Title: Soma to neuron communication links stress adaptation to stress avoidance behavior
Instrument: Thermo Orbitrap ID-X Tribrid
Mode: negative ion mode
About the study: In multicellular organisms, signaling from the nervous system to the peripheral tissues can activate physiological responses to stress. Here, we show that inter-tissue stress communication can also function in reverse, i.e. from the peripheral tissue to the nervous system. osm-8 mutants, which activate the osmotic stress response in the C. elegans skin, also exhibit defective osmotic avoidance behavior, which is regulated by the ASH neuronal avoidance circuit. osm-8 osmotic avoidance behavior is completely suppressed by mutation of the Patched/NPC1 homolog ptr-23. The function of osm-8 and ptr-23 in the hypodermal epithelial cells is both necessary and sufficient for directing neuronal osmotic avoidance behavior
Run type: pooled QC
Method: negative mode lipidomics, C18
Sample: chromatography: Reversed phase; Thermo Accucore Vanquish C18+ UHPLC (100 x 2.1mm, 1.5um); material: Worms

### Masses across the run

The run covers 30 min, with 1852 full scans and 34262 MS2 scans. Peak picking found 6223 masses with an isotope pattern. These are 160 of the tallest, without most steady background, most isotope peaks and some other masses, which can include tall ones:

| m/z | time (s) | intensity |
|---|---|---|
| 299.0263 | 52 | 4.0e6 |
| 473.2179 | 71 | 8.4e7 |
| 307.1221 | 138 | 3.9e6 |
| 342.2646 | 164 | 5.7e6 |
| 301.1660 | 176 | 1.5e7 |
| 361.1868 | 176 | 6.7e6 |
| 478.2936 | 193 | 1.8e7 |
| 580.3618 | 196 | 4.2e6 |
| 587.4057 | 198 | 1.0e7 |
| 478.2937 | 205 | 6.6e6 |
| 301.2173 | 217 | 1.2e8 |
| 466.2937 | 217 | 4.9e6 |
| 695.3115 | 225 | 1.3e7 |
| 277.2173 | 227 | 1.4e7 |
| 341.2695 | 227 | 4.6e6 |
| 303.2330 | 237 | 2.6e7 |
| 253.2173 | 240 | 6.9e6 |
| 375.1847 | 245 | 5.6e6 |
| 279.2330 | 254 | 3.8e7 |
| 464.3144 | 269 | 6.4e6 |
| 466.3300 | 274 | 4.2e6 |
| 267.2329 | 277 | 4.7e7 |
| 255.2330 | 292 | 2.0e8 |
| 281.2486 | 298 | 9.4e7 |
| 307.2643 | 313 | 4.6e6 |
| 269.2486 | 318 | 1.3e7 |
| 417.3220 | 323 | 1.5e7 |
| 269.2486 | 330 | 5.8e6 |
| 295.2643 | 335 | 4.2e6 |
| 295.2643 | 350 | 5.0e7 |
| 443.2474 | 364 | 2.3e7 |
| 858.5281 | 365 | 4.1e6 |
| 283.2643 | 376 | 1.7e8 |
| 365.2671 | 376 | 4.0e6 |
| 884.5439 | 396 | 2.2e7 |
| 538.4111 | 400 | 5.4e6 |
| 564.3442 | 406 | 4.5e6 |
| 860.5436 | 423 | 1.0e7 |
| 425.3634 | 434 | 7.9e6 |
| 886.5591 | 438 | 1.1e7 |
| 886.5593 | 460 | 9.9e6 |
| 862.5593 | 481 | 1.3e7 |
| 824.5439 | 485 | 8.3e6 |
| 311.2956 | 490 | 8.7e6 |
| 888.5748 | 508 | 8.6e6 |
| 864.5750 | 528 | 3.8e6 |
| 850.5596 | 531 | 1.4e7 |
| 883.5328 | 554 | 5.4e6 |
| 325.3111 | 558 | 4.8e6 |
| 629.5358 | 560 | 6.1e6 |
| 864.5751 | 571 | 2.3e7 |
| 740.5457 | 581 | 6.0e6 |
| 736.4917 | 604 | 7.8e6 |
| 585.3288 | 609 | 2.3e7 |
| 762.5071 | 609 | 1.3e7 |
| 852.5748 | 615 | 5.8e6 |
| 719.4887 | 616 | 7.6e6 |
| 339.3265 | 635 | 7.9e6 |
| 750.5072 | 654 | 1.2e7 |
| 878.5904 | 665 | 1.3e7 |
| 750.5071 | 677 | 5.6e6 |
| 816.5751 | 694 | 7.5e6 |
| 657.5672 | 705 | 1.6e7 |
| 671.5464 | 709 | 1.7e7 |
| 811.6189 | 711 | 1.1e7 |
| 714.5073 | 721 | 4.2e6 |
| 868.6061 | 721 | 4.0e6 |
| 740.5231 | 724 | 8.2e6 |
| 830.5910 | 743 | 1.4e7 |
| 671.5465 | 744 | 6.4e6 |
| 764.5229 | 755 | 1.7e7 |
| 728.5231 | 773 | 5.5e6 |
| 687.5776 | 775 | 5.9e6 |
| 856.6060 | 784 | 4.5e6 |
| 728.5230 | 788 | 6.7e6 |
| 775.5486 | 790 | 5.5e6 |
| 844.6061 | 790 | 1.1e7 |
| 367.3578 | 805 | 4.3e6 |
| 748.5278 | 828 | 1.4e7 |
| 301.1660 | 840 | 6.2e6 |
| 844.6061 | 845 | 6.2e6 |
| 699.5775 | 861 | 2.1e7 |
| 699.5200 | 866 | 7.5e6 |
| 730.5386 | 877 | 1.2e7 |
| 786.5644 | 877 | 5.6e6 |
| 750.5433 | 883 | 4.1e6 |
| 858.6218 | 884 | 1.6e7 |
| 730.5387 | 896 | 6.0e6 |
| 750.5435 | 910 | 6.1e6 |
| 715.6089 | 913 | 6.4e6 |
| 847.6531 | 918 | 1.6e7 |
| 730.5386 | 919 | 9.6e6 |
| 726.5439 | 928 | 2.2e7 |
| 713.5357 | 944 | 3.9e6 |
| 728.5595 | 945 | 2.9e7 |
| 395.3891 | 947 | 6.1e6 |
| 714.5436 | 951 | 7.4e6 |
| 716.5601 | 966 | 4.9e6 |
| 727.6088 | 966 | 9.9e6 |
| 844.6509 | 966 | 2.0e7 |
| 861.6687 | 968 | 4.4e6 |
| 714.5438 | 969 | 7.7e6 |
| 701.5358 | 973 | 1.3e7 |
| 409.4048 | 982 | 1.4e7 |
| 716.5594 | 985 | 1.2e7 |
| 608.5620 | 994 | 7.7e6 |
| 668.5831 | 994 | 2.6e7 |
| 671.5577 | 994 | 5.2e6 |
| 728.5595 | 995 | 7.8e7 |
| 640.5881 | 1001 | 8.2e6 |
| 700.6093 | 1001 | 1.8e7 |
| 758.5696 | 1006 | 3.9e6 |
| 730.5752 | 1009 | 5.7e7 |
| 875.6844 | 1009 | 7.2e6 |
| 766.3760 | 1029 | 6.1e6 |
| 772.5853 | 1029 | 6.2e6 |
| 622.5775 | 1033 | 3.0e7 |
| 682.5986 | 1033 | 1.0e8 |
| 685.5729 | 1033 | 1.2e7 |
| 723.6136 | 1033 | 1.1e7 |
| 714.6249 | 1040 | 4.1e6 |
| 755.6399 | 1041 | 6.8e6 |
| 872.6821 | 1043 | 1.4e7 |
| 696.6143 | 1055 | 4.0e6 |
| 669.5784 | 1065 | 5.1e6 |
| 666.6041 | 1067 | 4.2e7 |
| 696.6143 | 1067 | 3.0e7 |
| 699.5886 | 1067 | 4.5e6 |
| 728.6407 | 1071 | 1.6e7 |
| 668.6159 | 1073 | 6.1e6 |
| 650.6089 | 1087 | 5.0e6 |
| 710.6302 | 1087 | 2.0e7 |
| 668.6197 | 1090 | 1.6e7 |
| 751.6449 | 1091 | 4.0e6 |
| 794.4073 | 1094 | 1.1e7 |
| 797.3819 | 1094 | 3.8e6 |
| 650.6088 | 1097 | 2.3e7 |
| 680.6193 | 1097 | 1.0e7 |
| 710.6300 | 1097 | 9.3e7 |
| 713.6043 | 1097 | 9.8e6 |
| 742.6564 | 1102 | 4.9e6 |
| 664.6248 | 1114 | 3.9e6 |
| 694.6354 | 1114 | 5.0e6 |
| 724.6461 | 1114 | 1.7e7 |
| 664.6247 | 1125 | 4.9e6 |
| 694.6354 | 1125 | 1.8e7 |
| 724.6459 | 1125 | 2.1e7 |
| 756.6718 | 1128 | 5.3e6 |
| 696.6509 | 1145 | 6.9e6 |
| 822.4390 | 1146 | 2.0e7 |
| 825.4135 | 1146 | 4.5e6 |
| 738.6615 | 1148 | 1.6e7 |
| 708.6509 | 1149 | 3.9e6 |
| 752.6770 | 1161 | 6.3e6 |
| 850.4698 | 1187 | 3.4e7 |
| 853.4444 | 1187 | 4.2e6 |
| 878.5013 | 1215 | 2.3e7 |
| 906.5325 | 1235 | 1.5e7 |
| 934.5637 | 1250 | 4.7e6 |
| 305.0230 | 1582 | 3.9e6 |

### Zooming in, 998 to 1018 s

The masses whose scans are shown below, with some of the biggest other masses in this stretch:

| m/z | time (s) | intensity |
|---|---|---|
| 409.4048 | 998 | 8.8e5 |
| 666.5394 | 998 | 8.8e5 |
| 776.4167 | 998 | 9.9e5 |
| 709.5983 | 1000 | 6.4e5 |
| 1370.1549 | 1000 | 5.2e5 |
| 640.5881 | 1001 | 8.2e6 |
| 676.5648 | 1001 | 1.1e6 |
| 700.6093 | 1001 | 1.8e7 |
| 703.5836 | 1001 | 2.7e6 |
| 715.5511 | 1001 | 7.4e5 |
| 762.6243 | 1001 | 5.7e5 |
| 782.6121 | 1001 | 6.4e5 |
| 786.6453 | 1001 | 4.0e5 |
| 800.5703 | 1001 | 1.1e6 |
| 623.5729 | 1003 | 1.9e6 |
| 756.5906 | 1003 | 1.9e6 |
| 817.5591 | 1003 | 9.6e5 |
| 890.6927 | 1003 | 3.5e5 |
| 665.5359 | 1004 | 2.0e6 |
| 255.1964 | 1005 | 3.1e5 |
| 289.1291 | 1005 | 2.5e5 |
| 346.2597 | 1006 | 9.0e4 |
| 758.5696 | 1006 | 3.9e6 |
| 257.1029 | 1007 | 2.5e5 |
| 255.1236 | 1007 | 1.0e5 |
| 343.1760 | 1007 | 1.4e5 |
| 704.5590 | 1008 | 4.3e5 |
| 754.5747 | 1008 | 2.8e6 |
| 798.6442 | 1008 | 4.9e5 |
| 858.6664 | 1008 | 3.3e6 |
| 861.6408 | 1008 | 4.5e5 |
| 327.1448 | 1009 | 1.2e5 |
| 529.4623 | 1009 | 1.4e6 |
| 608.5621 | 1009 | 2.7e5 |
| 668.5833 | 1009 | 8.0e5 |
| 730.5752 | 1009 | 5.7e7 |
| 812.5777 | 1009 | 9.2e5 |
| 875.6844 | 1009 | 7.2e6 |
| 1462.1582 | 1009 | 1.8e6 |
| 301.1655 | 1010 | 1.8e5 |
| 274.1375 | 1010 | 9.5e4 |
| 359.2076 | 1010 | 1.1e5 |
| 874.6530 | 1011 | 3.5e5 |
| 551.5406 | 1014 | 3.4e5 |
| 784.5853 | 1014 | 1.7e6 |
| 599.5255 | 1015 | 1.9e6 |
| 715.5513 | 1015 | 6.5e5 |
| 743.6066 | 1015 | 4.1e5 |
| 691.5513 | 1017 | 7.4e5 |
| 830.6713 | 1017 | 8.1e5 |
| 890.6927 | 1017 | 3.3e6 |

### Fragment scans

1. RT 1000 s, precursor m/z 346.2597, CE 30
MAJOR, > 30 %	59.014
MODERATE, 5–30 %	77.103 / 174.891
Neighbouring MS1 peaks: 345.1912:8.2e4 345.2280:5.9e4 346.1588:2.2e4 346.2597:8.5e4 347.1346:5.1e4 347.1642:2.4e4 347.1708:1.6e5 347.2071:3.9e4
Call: Ion formula C18H36NO5-; adduct and structure open.
Peak formulas, by exact mass:
  m/z 59.014 C2H3O2-

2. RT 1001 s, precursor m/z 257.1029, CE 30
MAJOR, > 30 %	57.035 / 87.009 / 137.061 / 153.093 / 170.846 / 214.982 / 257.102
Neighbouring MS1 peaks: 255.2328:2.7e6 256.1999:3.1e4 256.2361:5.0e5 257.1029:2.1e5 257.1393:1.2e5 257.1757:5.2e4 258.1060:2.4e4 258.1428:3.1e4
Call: Ion formula C12H17O6-; adduct and structure open.
Peak formulas, by exact mass:
  m/z 57.035 C3H5O-
  m/z 87.009 C3H3O3-
  m/z 137.061 C8H9O2-
  m/z 153.093 C9H13O2-
  m/z 257.102 precursor

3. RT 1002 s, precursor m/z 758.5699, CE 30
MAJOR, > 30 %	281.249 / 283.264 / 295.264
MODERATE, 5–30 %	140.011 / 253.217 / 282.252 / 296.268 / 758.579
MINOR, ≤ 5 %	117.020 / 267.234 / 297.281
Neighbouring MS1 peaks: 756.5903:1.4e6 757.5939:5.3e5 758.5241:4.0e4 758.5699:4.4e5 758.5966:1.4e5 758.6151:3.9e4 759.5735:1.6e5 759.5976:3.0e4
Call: phosphatidylethanolamine; PE 18:0_19:1; C42H82NO8P; [M-H]-.
Peak formulas, by exact mass:
  m/z 117.020 C4H5O4-
  m/z 140.011 C2H7NO4P-
  m/z 253.217 C16H29O2-
  m/z 267.234 C17H31O2-
  m/z 281.249 C18H33O2-
  m/z 283.264 C18H35O2-
  m/z 295.264 C19H35O2-
  m/z 297.281 C19H37O2-
  m/z 758.579 precursor

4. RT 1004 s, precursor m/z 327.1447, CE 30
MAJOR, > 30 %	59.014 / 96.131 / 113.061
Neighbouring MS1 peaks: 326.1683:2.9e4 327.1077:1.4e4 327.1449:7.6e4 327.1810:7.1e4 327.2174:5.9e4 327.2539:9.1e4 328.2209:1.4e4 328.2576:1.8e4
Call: Ion formula C16H23O7-; adduct and structure open.
Peak formulas, by exact mass:
  m/z 59.014 C2H3O2-
  m/z 113.061 C6H9O2-

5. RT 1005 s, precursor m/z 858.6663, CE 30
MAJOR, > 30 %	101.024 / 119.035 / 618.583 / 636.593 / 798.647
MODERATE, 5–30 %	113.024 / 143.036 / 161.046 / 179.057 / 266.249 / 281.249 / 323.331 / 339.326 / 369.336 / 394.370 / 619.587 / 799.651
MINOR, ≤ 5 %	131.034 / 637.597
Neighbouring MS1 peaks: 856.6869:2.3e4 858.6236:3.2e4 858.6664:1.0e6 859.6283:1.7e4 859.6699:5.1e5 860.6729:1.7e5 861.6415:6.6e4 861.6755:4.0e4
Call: Likely formula C46H89NO9 ([M+CH3COO]-, ion C48H92NO11-). Likely class: Fatty Acyls.
Peak formulas, by exact mass:
  m/z 101.024 C4H5O3-
  m/z 113.024 C5H5O3-
  m/z 119.035 C4H7O4-
  m/z 131.034 C5H7O4-
  m/z 143.036 C6H7O4-
  m/z 161.046 C6H9O5-
  m/z 179.057 C6H11O6-
  m/z 266.249 C17H32NO-
  m/z 281.249 C18H33O2-
  m/z 323.331 C22H43O-
  m/z 339.326 C22H43O2-
  m/z 394.370 C25H48NO2-
  m/z 618.583 C40H76NO3-
  m/z 636.593 C40H78NO4-
  m/z 798.647 C46H88NO9- loss of C2H4O2

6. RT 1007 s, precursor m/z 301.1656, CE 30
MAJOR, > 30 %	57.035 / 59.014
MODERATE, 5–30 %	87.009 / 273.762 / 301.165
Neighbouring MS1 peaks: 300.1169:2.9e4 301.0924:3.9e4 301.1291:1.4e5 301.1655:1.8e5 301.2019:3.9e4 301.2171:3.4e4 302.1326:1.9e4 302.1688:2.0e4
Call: Ion formula C15H25O6-; adduct and structure open.
Peak formulas, by exact mass:
  m/z 57.035 C3H5O-
  m/z 59.014 C2H3O2-
  m/z 87.009 C3H3O3-
  m/z 301.165 precursor

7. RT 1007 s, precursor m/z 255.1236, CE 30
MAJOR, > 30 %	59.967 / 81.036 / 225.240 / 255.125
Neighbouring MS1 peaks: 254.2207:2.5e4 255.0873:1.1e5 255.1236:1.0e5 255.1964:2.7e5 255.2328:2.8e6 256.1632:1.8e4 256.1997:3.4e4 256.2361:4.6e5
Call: Tentative composition C13H19O5-. This scan alone may not settle the call. The spectrum may be mixed.

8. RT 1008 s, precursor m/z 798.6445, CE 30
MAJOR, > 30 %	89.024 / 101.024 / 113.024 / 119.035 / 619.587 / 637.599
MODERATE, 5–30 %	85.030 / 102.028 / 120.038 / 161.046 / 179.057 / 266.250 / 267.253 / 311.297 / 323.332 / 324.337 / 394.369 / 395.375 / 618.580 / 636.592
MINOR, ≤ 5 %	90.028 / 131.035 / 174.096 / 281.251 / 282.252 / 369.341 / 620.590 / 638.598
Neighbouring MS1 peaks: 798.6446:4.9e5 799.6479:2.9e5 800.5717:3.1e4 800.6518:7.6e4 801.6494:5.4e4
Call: Elutes with scan 5, and the two masses fit one molecule, C46H89NO9, as [M+CH3COO]- there and [M-H]- here. So this ion is probably C46H88NO9-.
Peak formulas, by exact mass:
  m/z 85.030 C4H5O2-
  m/z 89.024 C3H5O3-
  m/z 101.024 C4H5O3-
  m/z 113.024 C5H5O3-
  m/z 119.035 C4H7O4-
  m/z 131.035 C5H7O4-
  m/z 161.046 C6H9O5-
  m/z 179.057 C6H11O6-
  m/z 266.250 C17H32NO-
  m/z 323.332 C22H43O-
  m/z 394.369 C25H48NO2-
  m/z 636.592 C40H78NO4-

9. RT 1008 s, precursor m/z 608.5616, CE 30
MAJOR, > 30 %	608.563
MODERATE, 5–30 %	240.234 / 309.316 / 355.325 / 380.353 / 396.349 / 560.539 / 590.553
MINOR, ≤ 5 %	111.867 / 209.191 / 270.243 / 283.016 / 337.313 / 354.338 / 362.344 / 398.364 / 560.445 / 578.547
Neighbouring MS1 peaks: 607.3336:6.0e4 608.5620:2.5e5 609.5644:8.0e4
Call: Likely formula C38H75NO4 ([M-H]-, ion C38H74NO4-).
Peak formulas, by exact mass:
  m/z 209.191 C14H25O-
  m/z 240.234 C15H30NO-
  m/z 270.243 C16H32NO2-
  m/z 309.316 C21H41O-
  m/z 354.338 C22H44NO2-
  m/z 362.344 C24H44NO-
  m/z 380.353 C24H46NO2-
  m/z 396.349 C24H46NO3-
  m/z 398.364 C24H48NO3-
  m/z 590.553 C38H72NO3- loss of H2O
  m/z 608.563 precursor

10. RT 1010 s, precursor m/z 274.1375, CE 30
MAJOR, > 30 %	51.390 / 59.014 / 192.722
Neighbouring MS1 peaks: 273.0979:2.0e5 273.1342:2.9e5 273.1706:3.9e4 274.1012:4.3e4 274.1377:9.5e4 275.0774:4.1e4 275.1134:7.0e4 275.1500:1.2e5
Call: Ion formula C13H21O6-; adduct and structure open. The selected precursor is its M+1 isotope peak.

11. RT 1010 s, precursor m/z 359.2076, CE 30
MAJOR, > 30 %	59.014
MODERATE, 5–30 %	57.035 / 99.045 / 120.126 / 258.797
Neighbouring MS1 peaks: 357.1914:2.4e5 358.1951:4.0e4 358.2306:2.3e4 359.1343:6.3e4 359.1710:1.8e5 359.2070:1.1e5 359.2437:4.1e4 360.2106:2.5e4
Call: Ion formula C18H31O7-; adduct and structure open. This scan alone may not settle the call. The spectrum may be mixed.
Peak formulas, by exact mass:
  m/z 57.035 C3H5O-
  m/z 59.014 C2H3O2-
  m/z 99.045 C5H7O2-

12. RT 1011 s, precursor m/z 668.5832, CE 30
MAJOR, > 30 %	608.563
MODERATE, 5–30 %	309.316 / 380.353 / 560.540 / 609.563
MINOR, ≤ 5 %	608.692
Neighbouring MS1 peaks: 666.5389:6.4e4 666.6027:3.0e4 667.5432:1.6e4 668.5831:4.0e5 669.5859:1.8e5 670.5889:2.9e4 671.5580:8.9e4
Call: Ion formula C40H78NO6-; adduct and structure open.
Peak formulas, by exact mass:
  m/z 309.316 C21H41O-
  m/z 380.353 C24H46NO2-
  m/z 560.540 C37H70NO2-
  m/z 608.563 C38H74NO4- loss of C2H4O2

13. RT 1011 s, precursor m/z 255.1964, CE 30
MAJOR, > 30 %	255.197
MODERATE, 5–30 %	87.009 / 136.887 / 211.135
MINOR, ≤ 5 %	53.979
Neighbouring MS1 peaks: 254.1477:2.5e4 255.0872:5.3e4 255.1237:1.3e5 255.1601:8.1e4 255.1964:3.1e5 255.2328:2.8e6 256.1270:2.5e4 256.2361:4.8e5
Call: Tentative composition C15H27O3-. The spectrum may be mixed.
Peak formulas, by exact mass:
  m/z 87.009 C3H3O3-
  m/z 211.135 C12H19O3- loss of C3H8
  m/z 255.197 precursor

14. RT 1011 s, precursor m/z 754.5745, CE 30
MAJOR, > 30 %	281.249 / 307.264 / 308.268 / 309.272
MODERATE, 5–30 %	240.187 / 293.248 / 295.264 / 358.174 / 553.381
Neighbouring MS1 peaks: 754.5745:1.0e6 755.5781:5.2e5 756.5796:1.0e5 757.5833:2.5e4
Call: Likely formula C43H82NO7P ([M-H]-, ion C43H81NO7P-). Likely class: Glycerophospholipids.
Peak formulas, by exact mass:
  m/z 240.187 C18H24-•
  m/z 281.249 C18H33O2-
  m/z 293.248 C19H33O2-
  m/z 295.264 C19H35O2-
  m/z 307.264 C20H35O2-

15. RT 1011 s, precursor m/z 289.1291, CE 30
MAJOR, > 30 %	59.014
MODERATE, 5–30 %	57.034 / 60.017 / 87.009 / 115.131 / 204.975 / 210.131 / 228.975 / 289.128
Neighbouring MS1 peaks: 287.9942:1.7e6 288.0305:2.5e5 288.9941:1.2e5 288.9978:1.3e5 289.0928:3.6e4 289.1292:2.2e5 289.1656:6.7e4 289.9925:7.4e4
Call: Ion formula C13H21O7-; adduct and structure open. This scan alone may not settle the call. The spectrum may be mixed.
Peak formulas, by exact mass:
  m/z 57.034 C3H5O-
  m/z 59.014 C2H3O2-
  m/z 87.009 C3H3O3-
  m/z 289.128 precursor

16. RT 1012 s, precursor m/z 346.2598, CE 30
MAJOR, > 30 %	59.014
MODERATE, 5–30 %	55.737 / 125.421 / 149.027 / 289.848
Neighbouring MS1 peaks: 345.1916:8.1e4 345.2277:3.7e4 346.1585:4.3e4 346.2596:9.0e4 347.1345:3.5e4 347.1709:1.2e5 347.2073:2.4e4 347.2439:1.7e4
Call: Tentative composition C18H36NO5-.
Peak formulas, by exact mass:
  m/z 59.014 C2H3O2-

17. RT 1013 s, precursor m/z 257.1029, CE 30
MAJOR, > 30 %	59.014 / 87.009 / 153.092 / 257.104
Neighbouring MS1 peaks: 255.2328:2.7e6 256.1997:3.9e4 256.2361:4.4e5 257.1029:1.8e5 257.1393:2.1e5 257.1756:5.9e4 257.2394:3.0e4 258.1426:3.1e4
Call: Ion formula C12H17O6-; adduct and structure open.
Peak formulas, by exact mass:
  m/z 59.014 C2H3O2-
  m/z 87.009 C3H3O3-
  m/z 153.092 C9H13O2-
  m/z 257.104 precursor

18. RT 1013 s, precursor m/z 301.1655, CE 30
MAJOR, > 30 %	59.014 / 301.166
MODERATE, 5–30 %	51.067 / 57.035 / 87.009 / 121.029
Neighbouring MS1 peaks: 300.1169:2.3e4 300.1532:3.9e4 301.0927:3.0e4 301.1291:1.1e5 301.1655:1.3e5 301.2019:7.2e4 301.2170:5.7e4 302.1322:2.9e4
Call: Ion formula C15H25O6-; adduct and structure open.
Peak formulas, by exact mass:
  m/z 57.035 C3H5O-
  m/z 59.014 C2H3O2-
  m/z 87.009 C3H3O3-
  m/z 121.029 C7H5O2-
  m/z 301.166 precursor

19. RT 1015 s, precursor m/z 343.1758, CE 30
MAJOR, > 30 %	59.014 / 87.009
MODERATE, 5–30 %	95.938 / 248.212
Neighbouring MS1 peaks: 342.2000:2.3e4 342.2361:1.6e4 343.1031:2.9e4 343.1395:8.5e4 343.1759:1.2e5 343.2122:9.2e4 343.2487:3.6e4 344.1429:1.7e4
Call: Ion formula C17H27O7-; adduct and structure open.
Peak formulas, by exact mass:
  m/z 59.014 C2H3O2-
  m/z 87.009 C3H3O3-

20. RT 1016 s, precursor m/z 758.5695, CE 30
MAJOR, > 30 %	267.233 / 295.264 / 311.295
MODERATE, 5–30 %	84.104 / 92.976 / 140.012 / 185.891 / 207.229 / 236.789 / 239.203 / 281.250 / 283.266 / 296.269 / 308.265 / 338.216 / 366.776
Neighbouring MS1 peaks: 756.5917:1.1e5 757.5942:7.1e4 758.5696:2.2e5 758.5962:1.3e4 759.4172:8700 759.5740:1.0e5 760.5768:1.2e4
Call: Level 3: PE 17:1_20:0 | C42H82NO8P | [M-H]-.
Peak formulas, by exact mass:
  m/z 140.012 C2H7NO4P-
  m/z 267.233 C17H31O2-
  m/z 295.264 C19H35O2-
  m/z 311.295 C20H39O2-

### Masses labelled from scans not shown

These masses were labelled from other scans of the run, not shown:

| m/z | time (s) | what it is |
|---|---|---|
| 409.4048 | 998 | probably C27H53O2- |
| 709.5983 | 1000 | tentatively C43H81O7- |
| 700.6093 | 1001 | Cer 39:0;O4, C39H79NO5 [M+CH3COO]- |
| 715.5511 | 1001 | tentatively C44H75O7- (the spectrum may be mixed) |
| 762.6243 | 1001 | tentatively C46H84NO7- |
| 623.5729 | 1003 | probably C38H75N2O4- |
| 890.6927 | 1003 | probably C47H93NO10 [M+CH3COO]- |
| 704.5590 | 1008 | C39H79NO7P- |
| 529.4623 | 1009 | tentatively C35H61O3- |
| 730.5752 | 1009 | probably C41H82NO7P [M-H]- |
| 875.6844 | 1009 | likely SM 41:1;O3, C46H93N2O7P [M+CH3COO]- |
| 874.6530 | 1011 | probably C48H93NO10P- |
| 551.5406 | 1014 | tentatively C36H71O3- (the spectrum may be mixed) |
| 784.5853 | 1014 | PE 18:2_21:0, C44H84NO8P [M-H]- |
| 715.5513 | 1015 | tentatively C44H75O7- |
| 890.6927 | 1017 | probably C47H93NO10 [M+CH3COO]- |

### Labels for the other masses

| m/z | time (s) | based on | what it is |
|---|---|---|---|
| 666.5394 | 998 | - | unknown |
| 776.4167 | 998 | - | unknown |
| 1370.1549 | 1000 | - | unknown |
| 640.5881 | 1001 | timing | probably [M-H]- of the molecule that gives 700.6093 (Cer 39:0;O4) |
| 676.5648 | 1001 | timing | probably [M+Cl]- of the molecule that gives 700.6093 (Cer 39:0;O4) |
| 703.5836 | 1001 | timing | probably [M+NO3]- of the molecule that gives 700.6093 (Cer 39:0;O4) |
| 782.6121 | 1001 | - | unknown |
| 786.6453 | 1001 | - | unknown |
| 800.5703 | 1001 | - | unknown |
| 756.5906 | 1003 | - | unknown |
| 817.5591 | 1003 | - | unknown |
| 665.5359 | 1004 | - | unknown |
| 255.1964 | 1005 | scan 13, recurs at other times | tentatively C15H27O3- (the spectrum may be mixed) (perhaps background, or a peak's tail) |
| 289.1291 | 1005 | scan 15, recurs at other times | probably C13H21O7- (the spectrum may be mixed) (perhaps background, or a peak's tail) |
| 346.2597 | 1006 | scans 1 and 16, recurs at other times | C18H36NO5- (perhaps background, or a peak's tail) |
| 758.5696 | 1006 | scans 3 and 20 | PE 18:0_19:1, C42H82NO8P [M-H]- |
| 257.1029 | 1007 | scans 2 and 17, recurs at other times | C12H17O6- (perhaps background, or a peak's tail) |
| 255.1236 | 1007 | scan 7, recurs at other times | tentatively C13H19O5- (the spectrum may be mixed) (perhaps background, or a peak's tail) |
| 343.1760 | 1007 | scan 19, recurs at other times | C17H27O7- (perhaps background, or a peak's tail) |
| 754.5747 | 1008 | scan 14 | probably C43H82NO7P [M-H]- |
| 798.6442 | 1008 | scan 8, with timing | probably [M-H]- of the molecule that gives 858.6664 (C46H89NO9) |
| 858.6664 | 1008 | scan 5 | probably C46H89NO9 [M+CH3COO]- |
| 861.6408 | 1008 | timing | probably [M+NO3]- of the molecule that gives 858.6664 (C46H89NO9) |
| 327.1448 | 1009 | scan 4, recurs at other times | C16H23O7- (perhaps background, or a peak's tail) |
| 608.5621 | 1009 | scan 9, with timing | C38H74NO4-, probably an in-source fragment of the molecule that gives 668.5833 (C40H78NO6-) |
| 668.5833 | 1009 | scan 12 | C40H78NO6- |
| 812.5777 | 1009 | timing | probably [M-H+CH3COONa]- of the molecule that gives 730.5752 (C41H82NO7P) |
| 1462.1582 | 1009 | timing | probably [2M-H]- of the molecule that gives 730.5752 (C41H82NO7P) |
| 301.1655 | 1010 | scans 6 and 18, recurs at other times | C15H25O6- (perhaps background, or a peak's tail) |
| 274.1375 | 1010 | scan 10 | perhaps an isotope peak of C13H21O6- |
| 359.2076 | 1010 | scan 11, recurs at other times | probably C18H31O7- (the spectrum may be mixed) (perhaps background, or a peak's tail) |
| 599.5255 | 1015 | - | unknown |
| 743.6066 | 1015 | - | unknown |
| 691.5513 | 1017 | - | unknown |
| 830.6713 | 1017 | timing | probably [M-H]- of the molecule that gives 890.6927 (C47H93NO10) |

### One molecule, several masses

- At 1001 s, 4 masses probably come from one molecule, Cer 39:0;O4 (C39H79NO5): 700.6093 [M+CH3COO]-, 640.5881 [M-H]-, 676.5648 [M+Cl]- and 703.5836 [M+NO3]-.
- At 1008 s, 3 masses probably come from one molecule, C46H89NO9: 858.6664 [M+CH3COO]-, 798.6442 [M-H]- and 861.6408 [M+NO3]-.
- At 1009 s, 3 masses probably come from one molecule, C41H82NO7P: 730.5752 [M-H]-, 812.5777 [M-H+CH3COONa]- and 1462.1582 [2M-H]-.
- At 1017 s, 2 masses probably come from one molecule, C47H93NO10: 890.6927 [M+CH3COO]- and 830.6713 [M-H]-.